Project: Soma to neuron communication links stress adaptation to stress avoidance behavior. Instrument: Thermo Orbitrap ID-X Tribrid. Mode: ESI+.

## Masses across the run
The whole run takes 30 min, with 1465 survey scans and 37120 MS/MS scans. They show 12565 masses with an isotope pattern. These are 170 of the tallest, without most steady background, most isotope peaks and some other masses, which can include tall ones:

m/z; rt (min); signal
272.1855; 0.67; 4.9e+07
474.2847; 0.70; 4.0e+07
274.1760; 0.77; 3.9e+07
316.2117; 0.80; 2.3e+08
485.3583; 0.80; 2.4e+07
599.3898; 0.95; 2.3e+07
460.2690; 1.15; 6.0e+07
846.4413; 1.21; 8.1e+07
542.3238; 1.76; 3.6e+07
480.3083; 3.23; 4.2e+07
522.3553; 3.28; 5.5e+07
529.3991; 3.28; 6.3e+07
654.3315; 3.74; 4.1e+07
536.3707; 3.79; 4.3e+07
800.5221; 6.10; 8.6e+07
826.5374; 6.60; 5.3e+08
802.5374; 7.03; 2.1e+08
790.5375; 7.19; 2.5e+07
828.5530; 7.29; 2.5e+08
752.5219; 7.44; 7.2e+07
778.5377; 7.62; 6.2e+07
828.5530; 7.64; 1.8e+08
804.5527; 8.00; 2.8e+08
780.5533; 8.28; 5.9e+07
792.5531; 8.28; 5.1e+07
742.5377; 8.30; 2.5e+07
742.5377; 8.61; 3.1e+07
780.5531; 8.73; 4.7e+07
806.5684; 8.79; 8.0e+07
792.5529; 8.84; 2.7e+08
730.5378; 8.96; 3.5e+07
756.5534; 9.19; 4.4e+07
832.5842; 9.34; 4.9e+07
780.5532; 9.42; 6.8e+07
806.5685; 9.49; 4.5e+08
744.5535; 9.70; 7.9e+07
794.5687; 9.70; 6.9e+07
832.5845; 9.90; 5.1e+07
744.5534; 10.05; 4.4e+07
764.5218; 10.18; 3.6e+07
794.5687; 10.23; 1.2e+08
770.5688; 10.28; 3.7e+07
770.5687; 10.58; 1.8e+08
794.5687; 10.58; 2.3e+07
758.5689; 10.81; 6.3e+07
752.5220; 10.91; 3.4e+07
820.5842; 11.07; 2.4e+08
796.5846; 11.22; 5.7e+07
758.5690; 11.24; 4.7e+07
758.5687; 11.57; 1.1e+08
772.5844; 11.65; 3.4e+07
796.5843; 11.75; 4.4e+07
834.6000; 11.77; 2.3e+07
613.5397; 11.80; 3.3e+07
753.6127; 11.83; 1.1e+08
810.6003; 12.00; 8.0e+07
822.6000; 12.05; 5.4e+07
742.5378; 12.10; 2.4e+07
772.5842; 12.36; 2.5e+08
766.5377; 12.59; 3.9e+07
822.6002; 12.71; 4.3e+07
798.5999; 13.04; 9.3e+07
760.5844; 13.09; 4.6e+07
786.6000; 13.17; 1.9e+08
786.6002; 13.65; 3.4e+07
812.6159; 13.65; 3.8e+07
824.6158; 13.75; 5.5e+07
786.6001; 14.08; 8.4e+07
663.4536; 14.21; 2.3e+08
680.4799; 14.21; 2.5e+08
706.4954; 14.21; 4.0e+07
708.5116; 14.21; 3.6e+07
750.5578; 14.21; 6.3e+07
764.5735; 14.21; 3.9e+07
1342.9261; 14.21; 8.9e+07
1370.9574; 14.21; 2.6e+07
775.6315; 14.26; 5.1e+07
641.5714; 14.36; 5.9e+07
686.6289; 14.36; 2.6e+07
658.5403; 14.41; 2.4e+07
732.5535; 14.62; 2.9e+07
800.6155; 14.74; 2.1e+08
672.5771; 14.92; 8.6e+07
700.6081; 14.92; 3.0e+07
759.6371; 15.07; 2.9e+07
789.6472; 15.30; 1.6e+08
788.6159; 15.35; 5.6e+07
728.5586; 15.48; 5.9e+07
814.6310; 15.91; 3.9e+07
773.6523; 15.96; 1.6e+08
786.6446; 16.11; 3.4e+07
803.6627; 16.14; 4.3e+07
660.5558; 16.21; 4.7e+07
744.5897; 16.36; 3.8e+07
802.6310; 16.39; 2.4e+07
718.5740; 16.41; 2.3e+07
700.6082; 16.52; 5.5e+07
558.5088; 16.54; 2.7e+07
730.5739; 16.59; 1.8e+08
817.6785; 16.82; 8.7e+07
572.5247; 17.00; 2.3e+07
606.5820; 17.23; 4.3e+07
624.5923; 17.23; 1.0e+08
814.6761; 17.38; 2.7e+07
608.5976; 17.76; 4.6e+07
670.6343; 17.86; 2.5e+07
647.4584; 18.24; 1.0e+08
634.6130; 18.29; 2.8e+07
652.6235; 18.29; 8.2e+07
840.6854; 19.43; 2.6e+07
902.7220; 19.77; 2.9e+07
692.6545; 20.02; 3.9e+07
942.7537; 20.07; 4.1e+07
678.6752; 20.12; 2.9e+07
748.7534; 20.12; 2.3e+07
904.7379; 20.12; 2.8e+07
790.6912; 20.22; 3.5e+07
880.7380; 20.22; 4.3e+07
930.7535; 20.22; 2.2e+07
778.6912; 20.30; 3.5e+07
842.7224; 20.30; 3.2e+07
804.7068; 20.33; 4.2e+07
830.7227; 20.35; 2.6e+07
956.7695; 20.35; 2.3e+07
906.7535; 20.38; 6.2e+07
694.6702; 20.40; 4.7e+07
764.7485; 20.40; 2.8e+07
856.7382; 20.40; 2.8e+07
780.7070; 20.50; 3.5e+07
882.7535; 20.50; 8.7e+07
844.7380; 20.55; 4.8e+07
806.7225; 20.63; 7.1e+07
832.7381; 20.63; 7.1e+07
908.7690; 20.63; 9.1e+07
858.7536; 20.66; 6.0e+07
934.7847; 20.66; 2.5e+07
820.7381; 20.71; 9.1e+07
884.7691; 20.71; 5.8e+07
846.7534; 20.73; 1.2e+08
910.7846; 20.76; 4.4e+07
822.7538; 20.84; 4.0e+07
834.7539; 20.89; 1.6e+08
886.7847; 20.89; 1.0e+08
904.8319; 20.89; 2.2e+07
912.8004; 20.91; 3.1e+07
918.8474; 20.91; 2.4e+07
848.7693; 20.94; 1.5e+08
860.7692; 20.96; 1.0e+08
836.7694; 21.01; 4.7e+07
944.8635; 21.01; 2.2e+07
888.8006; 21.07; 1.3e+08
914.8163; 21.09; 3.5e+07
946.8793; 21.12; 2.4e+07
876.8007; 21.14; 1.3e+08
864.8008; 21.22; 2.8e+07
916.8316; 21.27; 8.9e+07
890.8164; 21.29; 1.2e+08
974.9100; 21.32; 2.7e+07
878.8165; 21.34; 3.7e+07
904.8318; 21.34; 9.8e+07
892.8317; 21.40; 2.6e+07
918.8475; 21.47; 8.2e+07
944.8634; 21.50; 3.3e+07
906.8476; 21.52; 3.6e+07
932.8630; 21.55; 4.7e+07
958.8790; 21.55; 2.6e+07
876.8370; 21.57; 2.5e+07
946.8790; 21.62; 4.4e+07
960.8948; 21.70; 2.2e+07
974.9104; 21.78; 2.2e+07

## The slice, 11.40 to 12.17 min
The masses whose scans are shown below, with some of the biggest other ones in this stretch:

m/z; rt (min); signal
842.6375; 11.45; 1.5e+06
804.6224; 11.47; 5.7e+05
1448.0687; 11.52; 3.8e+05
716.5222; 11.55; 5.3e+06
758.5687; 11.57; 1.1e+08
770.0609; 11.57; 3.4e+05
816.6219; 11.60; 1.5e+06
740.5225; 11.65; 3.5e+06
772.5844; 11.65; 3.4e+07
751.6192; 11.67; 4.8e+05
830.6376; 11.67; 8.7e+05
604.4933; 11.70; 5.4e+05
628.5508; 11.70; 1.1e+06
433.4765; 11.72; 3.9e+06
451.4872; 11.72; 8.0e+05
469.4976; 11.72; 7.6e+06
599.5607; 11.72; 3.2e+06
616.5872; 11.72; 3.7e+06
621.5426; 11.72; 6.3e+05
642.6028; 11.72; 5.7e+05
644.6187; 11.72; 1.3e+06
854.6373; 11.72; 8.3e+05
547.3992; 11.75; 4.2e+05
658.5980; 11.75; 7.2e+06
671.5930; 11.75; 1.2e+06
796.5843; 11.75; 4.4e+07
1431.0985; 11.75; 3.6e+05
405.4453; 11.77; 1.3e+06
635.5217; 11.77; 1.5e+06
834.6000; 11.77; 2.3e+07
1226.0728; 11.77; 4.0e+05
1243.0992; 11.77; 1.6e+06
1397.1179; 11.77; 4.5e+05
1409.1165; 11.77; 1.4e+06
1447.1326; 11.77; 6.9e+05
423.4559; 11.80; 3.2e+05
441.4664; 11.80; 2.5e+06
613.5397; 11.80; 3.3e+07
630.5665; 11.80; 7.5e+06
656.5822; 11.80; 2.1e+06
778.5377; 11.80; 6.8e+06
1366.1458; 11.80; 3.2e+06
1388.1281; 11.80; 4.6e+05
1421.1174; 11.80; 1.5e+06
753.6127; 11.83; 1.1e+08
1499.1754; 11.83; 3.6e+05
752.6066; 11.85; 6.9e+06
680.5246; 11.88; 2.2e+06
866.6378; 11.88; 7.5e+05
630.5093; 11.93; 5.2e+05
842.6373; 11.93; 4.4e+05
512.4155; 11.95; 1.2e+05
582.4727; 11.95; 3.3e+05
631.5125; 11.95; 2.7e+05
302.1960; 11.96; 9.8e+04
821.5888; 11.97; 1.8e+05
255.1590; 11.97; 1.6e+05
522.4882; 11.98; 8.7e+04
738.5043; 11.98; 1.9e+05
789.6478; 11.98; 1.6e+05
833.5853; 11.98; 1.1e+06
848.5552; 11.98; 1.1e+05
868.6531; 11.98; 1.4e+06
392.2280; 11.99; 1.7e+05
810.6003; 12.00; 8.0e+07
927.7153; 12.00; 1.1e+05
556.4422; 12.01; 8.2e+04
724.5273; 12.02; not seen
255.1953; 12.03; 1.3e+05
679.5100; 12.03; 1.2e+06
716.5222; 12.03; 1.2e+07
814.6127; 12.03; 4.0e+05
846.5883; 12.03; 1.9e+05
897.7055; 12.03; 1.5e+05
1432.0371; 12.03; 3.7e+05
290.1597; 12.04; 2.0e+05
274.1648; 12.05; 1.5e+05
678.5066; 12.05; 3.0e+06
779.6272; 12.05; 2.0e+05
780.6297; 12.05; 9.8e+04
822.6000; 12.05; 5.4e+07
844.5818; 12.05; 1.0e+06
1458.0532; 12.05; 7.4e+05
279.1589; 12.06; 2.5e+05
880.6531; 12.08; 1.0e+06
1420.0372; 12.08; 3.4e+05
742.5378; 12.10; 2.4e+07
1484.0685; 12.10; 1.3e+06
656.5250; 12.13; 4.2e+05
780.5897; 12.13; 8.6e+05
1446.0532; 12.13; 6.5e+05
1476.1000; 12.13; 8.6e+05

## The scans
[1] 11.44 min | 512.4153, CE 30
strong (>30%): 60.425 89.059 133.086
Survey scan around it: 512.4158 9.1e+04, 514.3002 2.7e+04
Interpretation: [M+NH4]+ of C26H54O8; a weak lead is Dodecylheptaglycol, CCCCCCCCCCCCOCCOCCOCCOCCOCCOCCOCCO or something close to it. Likely class: Organooxygen compounds.
Candidates for C26H54O8 [M+NH4]+, with the chance of each: 0.32 Dodecylheptaglycol, CCCCCCCCCCCCOCCOCCOCCOCCOCCOCCOCCO | 0.68 not listed

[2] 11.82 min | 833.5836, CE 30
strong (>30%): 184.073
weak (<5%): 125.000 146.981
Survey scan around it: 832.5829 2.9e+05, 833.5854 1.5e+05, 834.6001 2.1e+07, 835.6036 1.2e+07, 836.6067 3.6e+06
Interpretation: Ion formula probably C46H84NNaO8P+. Likely class: Glycerophospholipids. What was isolated is the M+1 isotope of that ion.

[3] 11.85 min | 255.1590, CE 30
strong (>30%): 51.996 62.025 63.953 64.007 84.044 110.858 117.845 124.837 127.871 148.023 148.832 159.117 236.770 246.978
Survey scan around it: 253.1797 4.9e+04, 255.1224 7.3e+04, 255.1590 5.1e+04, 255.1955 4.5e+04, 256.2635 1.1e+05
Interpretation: Ion formula C14H23O4+; adduct and structure open. A better scan would help confirm this. Some main peaks are unassigned, so the spectrum may be mixed. The spectrum may be mixed.

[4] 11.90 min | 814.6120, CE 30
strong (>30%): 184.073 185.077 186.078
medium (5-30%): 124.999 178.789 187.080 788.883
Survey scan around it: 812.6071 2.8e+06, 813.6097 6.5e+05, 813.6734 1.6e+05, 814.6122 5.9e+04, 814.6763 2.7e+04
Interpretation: Ion formula probably C46H87NO8P+. What was isolated is the M+2 isotope of that ion.

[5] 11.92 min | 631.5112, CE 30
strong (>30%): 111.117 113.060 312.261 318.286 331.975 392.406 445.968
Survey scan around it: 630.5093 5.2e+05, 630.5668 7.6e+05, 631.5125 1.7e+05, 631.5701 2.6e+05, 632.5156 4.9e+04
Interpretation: Ion formula probably C39H68NO5+. What was isolated is the M+1 isotope of that ion. The spectrum may be mixed.

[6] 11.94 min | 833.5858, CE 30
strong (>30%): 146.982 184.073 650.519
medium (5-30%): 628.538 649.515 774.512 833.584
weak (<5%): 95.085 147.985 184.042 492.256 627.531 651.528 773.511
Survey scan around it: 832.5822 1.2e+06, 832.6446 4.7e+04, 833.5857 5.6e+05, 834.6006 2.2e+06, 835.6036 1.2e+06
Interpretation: Ion formula C46H84NNaO8P+; adduct and structure open. Likely class: Glycerophospholipids. What was isolated is the M+1 isotope of that ion.

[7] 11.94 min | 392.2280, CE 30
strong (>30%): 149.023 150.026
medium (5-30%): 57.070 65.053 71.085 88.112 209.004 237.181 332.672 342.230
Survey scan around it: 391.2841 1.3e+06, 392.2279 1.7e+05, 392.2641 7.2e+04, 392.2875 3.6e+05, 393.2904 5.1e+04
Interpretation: Ion formula probably C18H34NO8+. The call may need more than this one scan. The spectrum may be mixed.
Candidates for C18H30O8 [M+NH4]+, with the chance of each: 0.12 CC(C)(COC(=O)CCCCCCCC(=O)O)COC(=O)CCC(=O)O (in silico) | 0.88 not listed

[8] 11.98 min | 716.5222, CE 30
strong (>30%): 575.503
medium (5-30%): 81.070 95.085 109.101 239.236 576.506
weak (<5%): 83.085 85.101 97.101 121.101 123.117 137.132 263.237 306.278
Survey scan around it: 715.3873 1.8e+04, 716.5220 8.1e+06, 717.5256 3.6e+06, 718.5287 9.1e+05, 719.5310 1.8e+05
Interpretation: Fragments: 575.503 C37H67O4+, 239.236 C16H31O+, 123.117 C9H15+, 109.101 C8H13+, 95.085 C7H11+, 81.070 C6H9+. Level 3: PE 34:2 | C39H74NO8P | [M+H]+.

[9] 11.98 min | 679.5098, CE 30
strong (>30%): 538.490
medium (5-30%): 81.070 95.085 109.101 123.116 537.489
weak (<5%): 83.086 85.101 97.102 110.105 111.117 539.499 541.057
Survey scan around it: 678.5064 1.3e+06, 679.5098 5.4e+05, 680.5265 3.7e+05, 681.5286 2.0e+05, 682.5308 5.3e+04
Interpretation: Ion formula C36H73NO8P+; adduct and structure open. What was isolated is the M+1 isotope of that ion.

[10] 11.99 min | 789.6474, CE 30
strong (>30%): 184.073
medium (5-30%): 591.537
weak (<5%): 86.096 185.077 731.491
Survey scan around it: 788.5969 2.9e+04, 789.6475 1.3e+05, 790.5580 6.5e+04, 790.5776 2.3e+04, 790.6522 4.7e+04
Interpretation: Assigned product ions: 184.073 C5H15NO4P+, 86.096 C5H12N+. Ion formula probably C44H90N2O7P+.

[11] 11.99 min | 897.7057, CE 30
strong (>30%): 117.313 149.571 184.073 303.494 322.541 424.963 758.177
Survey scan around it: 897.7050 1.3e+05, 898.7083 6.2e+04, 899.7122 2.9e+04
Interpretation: Ion formula probably C51H98N2O8P+.

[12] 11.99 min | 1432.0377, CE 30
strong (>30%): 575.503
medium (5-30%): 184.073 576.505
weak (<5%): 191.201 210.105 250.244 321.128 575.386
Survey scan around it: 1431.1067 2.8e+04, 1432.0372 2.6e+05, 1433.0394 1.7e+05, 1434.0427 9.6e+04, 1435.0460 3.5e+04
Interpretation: Appears at about the same time as scan 8, and the two masses fit one molecule, C39H74NO8P, as [M+H]+ there and [2M+H]+ here. That would make the ion C78H149N2O16P2+.

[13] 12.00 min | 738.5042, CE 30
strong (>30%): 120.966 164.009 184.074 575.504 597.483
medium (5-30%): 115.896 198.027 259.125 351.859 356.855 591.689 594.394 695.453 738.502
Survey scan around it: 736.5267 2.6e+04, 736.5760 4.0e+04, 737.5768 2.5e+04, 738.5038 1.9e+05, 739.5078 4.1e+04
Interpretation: Ion formula C39H74NNaO8P+; adduct and structure open.

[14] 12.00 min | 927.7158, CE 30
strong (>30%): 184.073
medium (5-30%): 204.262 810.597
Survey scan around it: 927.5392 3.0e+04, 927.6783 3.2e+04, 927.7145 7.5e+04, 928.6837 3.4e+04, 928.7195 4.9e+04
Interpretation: Assigned ions: 810.597 C46H85NO8P+, 184.073 C5H15NO4P+. Likely the lipid PC 44:4;O (C52H96NO9P, [M+NH4]+).

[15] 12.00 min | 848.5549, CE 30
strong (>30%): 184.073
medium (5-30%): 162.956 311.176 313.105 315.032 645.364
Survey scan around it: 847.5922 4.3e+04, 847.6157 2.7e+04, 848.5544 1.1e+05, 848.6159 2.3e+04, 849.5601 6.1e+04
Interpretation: Tentatively the lipid PC 38:4 (C46H84NO8P, [M+K]+). Another ion of the same compound would help confirm this.

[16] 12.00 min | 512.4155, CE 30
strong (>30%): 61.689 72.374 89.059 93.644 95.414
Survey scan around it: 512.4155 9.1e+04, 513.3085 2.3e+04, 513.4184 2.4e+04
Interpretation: Ion formula probably C26H58NO8+. A better scan would help confirm this. Some main peaks are unassigned, so the spectrum may be mixed.

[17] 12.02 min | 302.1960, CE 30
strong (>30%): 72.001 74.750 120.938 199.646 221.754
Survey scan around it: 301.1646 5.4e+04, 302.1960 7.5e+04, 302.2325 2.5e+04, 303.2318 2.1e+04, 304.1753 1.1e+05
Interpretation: Ion formula probably C15H28NO5+. A better scan would help confirm this. Some main peaks are unassigned, so the spectrum may be mixed.

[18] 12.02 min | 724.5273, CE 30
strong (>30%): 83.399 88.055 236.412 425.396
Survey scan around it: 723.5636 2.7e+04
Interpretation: Ion formula probably C41H75NO7P+. Another ion of the same compound would help confirm this. Some main peaks are unassigned, so the spectrum may be mixed.

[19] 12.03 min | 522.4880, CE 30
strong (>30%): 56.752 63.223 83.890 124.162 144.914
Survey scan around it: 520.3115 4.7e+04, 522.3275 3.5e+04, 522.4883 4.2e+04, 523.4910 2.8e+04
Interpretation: Ion formula probably C33H64NO3+. A better scan would help confirm this. Some main peaks are unassigned, so the spectrum may be mixed.

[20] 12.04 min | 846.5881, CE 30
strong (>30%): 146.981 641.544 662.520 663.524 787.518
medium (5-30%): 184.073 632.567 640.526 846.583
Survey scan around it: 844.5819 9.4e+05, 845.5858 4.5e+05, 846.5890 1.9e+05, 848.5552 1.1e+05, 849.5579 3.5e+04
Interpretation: Ion formula probably C47H84NNaO8P+. What was isolated is the M+2 isotope of that ion.

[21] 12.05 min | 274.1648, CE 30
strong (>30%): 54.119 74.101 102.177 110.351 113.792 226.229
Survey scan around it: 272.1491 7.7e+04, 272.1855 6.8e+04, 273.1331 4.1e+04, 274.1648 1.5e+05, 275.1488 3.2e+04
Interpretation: Ion formula probably C13H24NO5+. A better scan would help confirm this. Some main peaks are unassigned, so the spectrum may be mixed.

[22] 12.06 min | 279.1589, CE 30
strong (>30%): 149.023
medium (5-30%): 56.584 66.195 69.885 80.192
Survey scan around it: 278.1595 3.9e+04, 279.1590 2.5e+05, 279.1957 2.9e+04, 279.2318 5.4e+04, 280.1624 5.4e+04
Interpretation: Ion formula C16H23O4+; adduct and structure open. Likely class: Benzene and substituted derivatives. A better scan would help confirm this.
Candidates for C16H22O4 [M+H]+, with the chance of each: 0.29 Dibutyl phthalate, CCCCOC(=O)c1ccccc1C(=O)OCCCC | 0.09 Diisobutyl phthalate, CC(C)COC(=O)c1ccccc1C(=O)OCC(C)C | 0.06 Octyl hydrogen phthalate, CCCCCCCCOC(=O)c1ccccc1C(=O)O | 0.04 2-(2-methylheptoxycarbonyl)benzoic acid, CCCCCC(C)COC(=O)c1ccccc1C(=O)O | 0.52 not listed

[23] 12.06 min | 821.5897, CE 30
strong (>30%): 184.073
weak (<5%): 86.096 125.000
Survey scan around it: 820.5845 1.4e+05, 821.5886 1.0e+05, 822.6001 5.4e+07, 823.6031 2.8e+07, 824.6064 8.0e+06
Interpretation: Ion formula probably C47H83NO8P+.

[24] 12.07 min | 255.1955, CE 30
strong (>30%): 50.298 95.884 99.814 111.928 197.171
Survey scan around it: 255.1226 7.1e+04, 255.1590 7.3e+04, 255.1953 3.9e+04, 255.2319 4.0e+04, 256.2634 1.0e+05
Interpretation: Ion formula probably C15H27O3+. Some main peaks are unassigned, so the spectrum may be mixed. The spectrum may be mixed.

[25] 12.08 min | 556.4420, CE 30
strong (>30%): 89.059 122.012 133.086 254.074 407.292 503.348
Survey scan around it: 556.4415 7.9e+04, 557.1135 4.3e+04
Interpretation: [M+NH4]+ of C28H58O9; a weak lead is Octaethylene glycol monododecyl ether, CCCCCCCCCCCCOCCOCCOCCOCCOCCOCCOCCOCCO or something close to it.

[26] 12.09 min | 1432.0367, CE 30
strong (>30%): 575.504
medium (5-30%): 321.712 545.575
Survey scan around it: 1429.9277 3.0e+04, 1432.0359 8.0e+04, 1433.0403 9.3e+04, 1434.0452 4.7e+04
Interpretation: Appears at about the same time as scan 8, and together they fit one molecule, C39H74NO8P, as [M+H]+ there and [2M+H]+ here. The ion is then C78H149N2O16P2+.

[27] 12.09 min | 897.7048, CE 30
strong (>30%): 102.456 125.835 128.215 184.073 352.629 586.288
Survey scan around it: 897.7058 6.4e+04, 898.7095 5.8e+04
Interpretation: Tentatively the lipid PE 46:4 (C51H94NO8P, [M+NH4]+). Some main peaks are unassigned, so the spectrum may be mixed.

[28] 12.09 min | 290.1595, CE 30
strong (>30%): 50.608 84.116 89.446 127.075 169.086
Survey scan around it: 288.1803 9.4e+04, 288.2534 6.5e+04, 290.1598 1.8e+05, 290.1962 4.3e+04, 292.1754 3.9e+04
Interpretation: Peaks explained: 169.086 C9H13O3+, 127.075 C7H11O2+. Ion formula probably C13H24NO6+.

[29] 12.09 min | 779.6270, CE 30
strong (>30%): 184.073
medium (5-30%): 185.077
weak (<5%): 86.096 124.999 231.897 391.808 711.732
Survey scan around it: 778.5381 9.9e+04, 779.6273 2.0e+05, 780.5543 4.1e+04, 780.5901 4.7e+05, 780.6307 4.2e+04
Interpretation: Ion C42H88N2O8P+, likely [M+NH4]+ of C42H84NO8P; structure open. Likely class: Glycerophospholipids.

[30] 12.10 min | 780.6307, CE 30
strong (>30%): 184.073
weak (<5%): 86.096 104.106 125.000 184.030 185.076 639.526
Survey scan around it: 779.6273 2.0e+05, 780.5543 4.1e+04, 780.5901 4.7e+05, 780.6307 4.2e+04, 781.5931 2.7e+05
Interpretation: Likely the lipid PC 34:0 (C42H84NO8P, [M+NH4]+). What was isolated is the M+1 isotope of that ion. The spectrum may be mixed.

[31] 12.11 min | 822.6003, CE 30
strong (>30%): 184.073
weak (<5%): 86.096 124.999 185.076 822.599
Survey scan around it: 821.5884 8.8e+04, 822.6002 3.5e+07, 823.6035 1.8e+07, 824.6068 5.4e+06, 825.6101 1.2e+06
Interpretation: Ion formula probably C47H85NO8P+.

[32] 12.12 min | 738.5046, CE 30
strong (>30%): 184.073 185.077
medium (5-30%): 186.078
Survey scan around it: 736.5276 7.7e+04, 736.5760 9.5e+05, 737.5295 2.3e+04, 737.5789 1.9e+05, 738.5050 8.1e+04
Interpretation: Ion formula probably C39H74NNaO8P+.

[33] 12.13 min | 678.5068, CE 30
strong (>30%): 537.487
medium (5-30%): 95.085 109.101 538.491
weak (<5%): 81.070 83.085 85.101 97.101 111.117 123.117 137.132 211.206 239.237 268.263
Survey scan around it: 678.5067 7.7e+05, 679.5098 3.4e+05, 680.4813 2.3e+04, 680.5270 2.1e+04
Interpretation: Fragments: 537.487 C34H65O4+, 123.117 C9H15+, 109.101 C8H13+, 97.101 C7H13+, 95.085 C7H11+, 81.070 C6H9+. PE 31:0, C36H72NO8P, [M+H]+; phosphatidylethanolamine by its class-specific fragments.

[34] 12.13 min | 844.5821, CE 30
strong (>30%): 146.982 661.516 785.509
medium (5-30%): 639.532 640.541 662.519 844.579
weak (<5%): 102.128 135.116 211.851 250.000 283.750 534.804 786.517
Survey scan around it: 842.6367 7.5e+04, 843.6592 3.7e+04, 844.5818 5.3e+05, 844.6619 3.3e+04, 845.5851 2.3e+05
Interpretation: Ion C47H84NNaO8P+, likely [M+Na]+ of C47H84NO8P; structure open.

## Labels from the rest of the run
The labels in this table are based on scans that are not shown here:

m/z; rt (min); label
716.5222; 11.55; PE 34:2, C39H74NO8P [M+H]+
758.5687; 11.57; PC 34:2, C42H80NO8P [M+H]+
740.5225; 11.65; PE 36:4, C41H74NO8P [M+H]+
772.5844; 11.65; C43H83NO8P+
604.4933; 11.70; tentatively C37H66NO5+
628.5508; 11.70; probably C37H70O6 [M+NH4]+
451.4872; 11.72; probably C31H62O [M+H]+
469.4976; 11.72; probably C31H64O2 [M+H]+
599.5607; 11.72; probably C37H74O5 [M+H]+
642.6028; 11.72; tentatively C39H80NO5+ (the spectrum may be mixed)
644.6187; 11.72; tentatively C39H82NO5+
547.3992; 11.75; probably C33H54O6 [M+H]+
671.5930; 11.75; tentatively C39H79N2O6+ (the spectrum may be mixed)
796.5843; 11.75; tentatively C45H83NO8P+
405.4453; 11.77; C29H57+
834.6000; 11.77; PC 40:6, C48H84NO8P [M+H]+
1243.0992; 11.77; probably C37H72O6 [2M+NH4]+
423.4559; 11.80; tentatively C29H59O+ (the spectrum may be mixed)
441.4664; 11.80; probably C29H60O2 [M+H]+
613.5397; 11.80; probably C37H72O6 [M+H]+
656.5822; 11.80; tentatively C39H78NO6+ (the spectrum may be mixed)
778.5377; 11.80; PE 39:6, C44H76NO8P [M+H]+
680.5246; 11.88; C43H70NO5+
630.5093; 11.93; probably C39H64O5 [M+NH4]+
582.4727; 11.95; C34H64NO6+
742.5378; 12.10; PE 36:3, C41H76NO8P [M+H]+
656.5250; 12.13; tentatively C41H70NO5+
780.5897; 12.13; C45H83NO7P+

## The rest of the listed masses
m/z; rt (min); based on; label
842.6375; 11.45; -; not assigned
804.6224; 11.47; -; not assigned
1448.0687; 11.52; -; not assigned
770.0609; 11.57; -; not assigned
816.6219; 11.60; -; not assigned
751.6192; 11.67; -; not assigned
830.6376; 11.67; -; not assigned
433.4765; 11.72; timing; probably [M+H-2H2O]+ of the molecule that gives 469.4976 (C31H64O2)
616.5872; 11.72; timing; probably [M+NH4]+ of the molecule that gives 599.5607 (C37H74O5)
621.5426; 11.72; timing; probably [M+Na]+ of the molecule that gives 599.5607 (C37H74O5)
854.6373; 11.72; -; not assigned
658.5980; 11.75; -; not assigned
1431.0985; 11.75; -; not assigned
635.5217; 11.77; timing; probably [M+Na]+ of the molecule that gives 613.5397 (C37H72O6)
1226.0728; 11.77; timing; probably [2M+H]+ of the molecule that gives 613.5397 (C37H72O6)
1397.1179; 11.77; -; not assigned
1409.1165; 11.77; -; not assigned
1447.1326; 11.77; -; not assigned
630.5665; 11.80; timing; probably [M+NH4]+ of the molecule that gives 613.5397 (C37H72O6)
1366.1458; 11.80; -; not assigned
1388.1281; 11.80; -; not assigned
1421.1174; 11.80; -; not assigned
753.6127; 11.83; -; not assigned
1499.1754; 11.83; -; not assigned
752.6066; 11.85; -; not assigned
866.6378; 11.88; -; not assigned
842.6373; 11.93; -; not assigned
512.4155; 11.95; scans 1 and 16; tentatively Dodecylheptaglycol or an isomer, C26H54O8 [M+NH4]+, usually a lab contaminant
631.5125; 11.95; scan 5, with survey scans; probably an isotope peak of 630.5093
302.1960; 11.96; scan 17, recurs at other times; tentatively C15H28NO5+ (the spectrum may be mixed) (perhaps background, or a peak's tail)
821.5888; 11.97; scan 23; perhaps an isotope peak of C47H83NO8P+
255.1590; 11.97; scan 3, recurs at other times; probably C14H23O4+ (the spectrum may be mixed) (perhaps background, or a peak's tail)
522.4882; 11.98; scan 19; tentatively C33H64NO3+ (the spectrum may be mixed)
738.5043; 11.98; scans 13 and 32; probably C39H74NNaO8P+
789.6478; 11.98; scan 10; tentatively C44H90N2O7P+
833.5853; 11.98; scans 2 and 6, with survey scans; probably an isotope peak of 832.5820
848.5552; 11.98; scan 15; tentatively PC 38:4, C46H84NO8P [M+K]+
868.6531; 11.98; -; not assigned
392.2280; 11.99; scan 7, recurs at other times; tentatively C18H34NO8+ (the spectrum may be mixed) (perhaps background, or a peak's tail)
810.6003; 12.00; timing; probably [M+H]+ of the molecule that gives 848.5552 (tentatively PC 38:4)
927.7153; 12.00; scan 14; likely PC 44:4;O, C52H96NO9P [M+NH4]+
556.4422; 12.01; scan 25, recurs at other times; tentatively Octaethylene glycol monododecyl ether or an isomer, C28H58O9 [M+NH4]+, usually a lab contaminant (perhaps background, or a peak's tail)
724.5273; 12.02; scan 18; tentatively C41H75NO7P+ (the spectrum may be mixed) (not in the survey scan, so doubtful)
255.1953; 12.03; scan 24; tentatively C15H27O3+ (the spectrum may be mixed)
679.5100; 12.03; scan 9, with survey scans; probably an isotope peak of 678.5066
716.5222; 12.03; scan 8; PE 34:2, C39H74NO8P [M+H]+
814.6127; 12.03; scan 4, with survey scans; probably an isotope peak of 810.6003
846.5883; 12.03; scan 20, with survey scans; probably an isotope peak of 844.5818
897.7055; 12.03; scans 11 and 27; tentatively PE 46:4, C51H94NO8P [M+NH4]+ (the spectrum may be mixed)
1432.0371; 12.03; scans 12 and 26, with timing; probably [2M+H]+ of the molecule that gives 716.5222 (PE 34:2)
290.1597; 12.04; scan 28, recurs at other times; tentatively C13H24NO6+ (perhaps background, or a peak's tail)
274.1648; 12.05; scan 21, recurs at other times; tentatively C13H24NO5+ (the spectrum may be mixed) (perhaps background, or a peak's tail)
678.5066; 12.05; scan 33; PE 31:0, C36H72NO8P [M+H]+
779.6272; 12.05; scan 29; probably C42H84NO8P [M+NH4]+
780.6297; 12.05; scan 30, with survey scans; probably an isotope peak of 779.6272
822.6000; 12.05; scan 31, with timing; probably [M+H]+ of the molecule that gives 844.5818 (C47H84NO8P)
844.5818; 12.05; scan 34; probably C47H84NO8P [M+Na]+
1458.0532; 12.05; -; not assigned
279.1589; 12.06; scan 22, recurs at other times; probably C16H23O4+ (perhaps background, or a peak's tail)
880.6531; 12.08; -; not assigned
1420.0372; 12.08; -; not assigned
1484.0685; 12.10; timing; probably [2M+H]+ of the molecule that gives 742.5378 (PE 36:3)
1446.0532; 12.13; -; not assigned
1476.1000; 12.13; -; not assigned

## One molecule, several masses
- At 11.72 min, 2 masses probably come from one molecule, C31H64O2: 469.4976 [M+H]+ and 433.4765 [M+H-2H2O]+.
- At 11.72 min, 3 masses probably come from one molecule, C37H74O5: 599.5607 [M+H]+, 621.5426 [M+Na]+ and 616.5872 [M+NH4]+.
- At 11.80 min, 4 masses probably come from one molecule, C37H72O6: 613.5397 [M+H]+, 635.5217 [M+Na]+, 630.5665 [M+NH4]+ and 1226.0728 [2M+H]+.
- At 11.98 min, 2 masses probably come from one molecule, tentatively PC 38:4 (C46H84NO8P): 848.5552 [M+K]+ and 810.6003 [M+H]+.
- At 12.03 min, 2 masses probably come from one molecule, PE 34:2 (C39H74NO8P): 716.5222 [M+H]+ and 1432.0371 [2M+H]+.
- At 12.05 min, 2 masses probably come from one molecule, C47H84NO8P: 844.5818 [M+Na]+ and 822.6000 [M+H]+.
- At 12.10 min, 2 masses probably come from one molecule, PE 36:3 (C41H76NO8P): 742.5378 [M+H]+ and 1484.0685 [2M+H]+.